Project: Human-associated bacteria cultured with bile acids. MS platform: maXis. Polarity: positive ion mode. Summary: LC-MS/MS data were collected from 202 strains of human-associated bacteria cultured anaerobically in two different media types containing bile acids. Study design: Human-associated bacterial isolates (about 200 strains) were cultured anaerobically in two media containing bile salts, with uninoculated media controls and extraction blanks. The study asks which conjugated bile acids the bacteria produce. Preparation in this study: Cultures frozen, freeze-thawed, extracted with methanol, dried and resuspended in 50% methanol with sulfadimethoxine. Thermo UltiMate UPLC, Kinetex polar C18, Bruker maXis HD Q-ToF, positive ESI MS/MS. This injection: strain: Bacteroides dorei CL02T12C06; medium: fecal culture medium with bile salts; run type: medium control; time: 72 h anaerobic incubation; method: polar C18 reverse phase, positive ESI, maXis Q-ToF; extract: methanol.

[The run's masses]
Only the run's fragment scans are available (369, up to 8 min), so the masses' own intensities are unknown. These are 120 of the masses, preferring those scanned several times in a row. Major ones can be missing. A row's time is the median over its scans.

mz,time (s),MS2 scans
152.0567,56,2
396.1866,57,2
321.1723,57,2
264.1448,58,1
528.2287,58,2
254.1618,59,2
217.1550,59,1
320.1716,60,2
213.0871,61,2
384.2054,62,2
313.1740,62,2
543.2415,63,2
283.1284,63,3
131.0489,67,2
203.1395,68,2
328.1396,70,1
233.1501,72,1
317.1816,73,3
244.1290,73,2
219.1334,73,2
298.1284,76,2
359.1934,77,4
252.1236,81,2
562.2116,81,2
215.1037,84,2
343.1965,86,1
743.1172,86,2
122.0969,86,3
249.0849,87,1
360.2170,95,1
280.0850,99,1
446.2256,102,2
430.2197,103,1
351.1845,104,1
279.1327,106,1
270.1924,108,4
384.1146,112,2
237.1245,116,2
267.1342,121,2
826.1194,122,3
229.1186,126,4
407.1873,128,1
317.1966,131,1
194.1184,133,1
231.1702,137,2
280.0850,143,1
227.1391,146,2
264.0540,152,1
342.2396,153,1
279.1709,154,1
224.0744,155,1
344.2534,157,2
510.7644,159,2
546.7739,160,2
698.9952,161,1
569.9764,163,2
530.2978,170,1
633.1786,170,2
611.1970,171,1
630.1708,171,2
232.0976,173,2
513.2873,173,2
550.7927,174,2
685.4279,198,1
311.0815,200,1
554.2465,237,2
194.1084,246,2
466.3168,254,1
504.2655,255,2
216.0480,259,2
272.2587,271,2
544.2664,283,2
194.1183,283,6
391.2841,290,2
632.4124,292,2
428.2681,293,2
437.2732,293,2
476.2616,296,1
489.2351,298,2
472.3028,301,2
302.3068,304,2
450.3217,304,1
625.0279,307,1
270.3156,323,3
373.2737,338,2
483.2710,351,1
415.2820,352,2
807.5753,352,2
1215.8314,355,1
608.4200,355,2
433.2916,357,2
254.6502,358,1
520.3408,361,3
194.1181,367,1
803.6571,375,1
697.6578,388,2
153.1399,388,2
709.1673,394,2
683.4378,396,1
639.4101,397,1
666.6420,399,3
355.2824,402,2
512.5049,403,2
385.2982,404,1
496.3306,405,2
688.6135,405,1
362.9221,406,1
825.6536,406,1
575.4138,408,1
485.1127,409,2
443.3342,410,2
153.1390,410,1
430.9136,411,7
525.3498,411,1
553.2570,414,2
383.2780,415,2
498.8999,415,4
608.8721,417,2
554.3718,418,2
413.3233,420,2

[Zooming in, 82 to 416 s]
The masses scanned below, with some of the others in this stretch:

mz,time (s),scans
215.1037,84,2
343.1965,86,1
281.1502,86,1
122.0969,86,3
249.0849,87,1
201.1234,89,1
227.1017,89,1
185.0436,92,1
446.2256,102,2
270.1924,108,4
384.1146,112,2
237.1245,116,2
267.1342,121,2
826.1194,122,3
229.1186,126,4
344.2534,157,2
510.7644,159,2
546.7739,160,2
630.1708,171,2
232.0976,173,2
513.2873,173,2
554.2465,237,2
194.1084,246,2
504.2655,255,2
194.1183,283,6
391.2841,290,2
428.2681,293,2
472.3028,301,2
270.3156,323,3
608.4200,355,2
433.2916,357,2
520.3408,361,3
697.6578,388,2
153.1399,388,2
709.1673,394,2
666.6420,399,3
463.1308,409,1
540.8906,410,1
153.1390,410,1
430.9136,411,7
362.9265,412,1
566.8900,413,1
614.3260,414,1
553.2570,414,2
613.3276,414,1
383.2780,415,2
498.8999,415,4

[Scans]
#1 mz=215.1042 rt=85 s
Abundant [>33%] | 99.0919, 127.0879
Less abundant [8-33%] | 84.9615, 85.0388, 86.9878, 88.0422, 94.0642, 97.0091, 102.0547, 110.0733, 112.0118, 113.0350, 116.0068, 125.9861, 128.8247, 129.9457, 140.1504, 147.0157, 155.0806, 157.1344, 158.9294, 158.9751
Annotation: Best ion formula, uncertain: C9H15N2O4+. This scan alone may not settle the call.

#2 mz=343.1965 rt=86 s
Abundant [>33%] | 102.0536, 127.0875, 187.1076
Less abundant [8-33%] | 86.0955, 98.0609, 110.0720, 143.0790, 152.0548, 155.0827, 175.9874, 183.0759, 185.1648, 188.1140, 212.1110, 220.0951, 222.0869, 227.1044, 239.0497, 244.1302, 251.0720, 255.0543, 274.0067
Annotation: Best ion formula, uncertain: C15H27N4O5+. This spectrum alone may not be enough to confirm it.

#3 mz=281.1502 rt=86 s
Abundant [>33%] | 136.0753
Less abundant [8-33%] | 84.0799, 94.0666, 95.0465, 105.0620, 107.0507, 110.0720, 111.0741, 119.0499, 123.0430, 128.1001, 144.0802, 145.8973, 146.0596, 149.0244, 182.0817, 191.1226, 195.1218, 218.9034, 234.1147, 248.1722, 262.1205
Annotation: Likely formula C14H20N2O4 ([M+H]+, ion C14H21N2O4+). This scan alone may not settle the call. Confidence 0.84.
Peak assignments:
  84.0799 C5H10N+
  119.0499 C8H7O+
  136.0753 C8H10NO+
  144.0802 C10H10N+
  146.0596 C9H8NO+
  149.0244 C8H5O3+
  182.0817 C9H12NO3+ (C5H9NO lost)

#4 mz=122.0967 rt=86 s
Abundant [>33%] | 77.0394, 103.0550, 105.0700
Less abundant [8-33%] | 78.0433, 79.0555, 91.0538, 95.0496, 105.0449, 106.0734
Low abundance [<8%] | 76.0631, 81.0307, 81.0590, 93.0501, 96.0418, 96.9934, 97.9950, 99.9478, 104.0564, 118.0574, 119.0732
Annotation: Mass differences fit NH3 to 105.0700, CH5N to 91.0538, C2H7N to 77.0394. Tentative formulas, best first: C8H12N+, score 0.70. The first would be C8H11N as [M+H]+. Under C8H12N+: assigned product ions: 105.0700 C8H9+, 91.0538 C7H7+, 77.0394 C6H5+. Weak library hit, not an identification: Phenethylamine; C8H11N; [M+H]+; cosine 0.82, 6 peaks.

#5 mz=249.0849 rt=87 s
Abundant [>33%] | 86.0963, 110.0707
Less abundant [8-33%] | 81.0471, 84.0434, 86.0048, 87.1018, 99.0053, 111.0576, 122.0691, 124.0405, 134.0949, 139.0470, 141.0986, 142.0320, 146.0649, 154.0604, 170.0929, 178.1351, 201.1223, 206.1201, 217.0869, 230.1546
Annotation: Best ion formula, uncertain: C10H14N2NaO4+.

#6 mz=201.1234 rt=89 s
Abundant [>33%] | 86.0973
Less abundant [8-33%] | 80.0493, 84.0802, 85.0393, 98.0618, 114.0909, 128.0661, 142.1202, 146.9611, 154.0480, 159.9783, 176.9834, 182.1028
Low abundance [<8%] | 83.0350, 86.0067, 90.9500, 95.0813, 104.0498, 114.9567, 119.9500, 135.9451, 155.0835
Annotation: Best ion formula, uncertain: C9H17N2O3+. Confidence 0.80.
Peak assignments:
  80.0493 C5H6N+
  84.0802 C5H10N+
  85.0393 C3H5N2O+
  86.0973 C5H12N+
  104.0498 C7H6N+
  114.0909 C6H12NO+ (C3H5NO2 lost)

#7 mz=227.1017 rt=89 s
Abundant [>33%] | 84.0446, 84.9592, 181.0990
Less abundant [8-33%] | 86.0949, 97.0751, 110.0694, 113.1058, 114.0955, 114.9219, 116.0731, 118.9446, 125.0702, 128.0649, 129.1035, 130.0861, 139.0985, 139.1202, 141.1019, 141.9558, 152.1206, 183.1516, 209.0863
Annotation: The ion is C10H15N2O4+. This scan alone may not settle the call.

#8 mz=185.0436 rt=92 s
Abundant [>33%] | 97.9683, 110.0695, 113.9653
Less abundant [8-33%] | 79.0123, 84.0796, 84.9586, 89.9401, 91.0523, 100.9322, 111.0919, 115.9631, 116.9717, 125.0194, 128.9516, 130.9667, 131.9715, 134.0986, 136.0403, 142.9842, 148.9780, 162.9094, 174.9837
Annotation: Not annotated.

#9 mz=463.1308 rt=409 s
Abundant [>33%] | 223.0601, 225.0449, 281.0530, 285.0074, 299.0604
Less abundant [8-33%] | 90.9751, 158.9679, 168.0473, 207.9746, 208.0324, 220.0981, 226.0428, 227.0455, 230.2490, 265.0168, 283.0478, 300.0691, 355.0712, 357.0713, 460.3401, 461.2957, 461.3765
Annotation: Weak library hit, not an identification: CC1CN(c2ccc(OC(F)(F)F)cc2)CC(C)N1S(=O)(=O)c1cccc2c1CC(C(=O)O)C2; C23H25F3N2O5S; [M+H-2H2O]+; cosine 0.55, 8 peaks.

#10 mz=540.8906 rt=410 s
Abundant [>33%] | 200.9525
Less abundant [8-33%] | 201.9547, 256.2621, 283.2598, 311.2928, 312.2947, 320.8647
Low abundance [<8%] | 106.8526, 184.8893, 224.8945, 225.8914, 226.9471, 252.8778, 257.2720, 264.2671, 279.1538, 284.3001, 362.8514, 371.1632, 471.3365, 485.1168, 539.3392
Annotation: Reads as inorganic or metal-containing ion. This scan alone may not settle the call. Confidence 0.70.

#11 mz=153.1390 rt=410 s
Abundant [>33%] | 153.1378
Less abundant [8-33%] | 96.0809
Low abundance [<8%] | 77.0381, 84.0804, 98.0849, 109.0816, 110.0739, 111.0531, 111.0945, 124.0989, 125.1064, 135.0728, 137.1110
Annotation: The ion is C9H17N2+. This scan alone may not settle the call.

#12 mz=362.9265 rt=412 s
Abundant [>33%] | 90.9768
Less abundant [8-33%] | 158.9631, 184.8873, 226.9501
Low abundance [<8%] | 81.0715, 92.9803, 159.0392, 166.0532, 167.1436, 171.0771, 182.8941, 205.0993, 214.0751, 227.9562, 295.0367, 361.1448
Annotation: Reads as salt cluster ion. Confidence 0.80.

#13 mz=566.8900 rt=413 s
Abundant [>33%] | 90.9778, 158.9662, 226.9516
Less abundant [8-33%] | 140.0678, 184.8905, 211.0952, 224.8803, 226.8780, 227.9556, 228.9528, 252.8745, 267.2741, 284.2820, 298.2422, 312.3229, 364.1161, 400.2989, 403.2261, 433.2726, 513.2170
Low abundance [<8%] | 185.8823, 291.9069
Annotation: Reads as salt cluster ion. This scan alone may not settle the call. Confidence 0.78.

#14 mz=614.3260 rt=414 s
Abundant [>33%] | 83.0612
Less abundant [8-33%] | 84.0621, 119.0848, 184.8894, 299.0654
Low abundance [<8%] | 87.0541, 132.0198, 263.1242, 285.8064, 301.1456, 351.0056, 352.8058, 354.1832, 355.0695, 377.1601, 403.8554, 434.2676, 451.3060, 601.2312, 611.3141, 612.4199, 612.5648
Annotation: Low-mass fragments fit 119.0848 C9H11+, 83.0612 C4H7N2+.

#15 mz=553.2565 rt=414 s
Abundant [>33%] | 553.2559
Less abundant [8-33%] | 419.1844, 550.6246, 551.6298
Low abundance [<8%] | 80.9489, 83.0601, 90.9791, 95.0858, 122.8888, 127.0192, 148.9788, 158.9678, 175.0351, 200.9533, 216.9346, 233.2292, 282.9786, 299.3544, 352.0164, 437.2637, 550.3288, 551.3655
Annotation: Low-mass fragments fit 95.0858 C7H11+, 83.0601 C4H7N2+.

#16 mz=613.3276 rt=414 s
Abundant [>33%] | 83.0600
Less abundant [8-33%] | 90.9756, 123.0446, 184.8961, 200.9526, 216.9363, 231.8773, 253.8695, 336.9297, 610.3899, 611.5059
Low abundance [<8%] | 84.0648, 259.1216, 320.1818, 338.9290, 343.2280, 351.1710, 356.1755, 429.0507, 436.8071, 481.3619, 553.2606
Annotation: Best ion formula, uncertain: C34H37N12+. This scan alone may not settle the call. Confidence 0.76.
Peak assignments:
  83.0600 C4H7N2+
  553.2606 C32H29N10+ (C2H8N2 lost)

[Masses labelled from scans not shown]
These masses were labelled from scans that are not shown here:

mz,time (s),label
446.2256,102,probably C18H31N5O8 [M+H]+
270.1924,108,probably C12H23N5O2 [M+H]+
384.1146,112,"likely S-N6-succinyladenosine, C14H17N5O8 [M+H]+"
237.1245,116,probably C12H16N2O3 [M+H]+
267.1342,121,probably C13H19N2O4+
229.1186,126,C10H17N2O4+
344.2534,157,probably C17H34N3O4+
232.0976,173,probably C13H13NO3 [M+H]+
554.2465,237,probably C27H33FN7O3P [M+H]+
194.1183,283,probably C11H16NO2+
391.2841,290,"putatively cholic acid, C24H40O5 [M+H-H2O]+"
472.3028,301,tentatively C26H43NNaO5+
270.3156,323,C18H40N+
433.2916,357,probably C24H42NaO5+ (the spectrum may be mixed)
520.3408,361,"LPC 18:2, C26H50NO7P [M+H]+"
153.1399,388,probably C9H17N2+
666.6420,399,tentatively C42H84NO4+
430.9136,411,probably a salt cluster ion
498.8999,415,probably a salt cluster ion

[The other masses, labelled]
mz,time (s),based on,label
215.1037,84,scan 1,tentatively C9H15N2O4+
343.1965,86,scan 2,tentatively C15H27N4O5+
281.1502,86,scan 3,probably C14H20N2O4 [M+H]+
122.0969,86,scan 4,unlabelled
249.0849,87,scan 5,tentatively C10H14N2NaO4+
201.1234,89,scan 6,tentatively C9H17N2O3+
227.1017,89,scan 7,probably C10H15N2O4+
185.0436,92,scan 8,unlabelled
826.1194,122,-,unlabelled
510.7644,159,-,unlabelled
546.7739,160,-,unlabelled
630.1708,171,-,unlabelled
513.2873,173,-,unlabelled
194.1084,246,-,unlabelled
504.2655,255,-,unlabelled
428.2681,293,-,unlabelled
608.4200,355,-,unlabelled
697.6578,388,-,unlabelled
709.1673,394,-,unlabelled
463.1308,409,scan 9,unlabelled
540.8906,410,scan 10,probably an inorganic or metal-containing ion
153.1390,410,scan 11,probably C9H17N2+
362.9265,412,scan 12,probably a salt cluster ion
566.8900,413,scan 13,probably a salt cluster ion
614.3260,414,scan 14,unlabelled
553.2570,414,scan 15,unlabelled
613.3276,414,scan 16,tentatively C34H37N12+
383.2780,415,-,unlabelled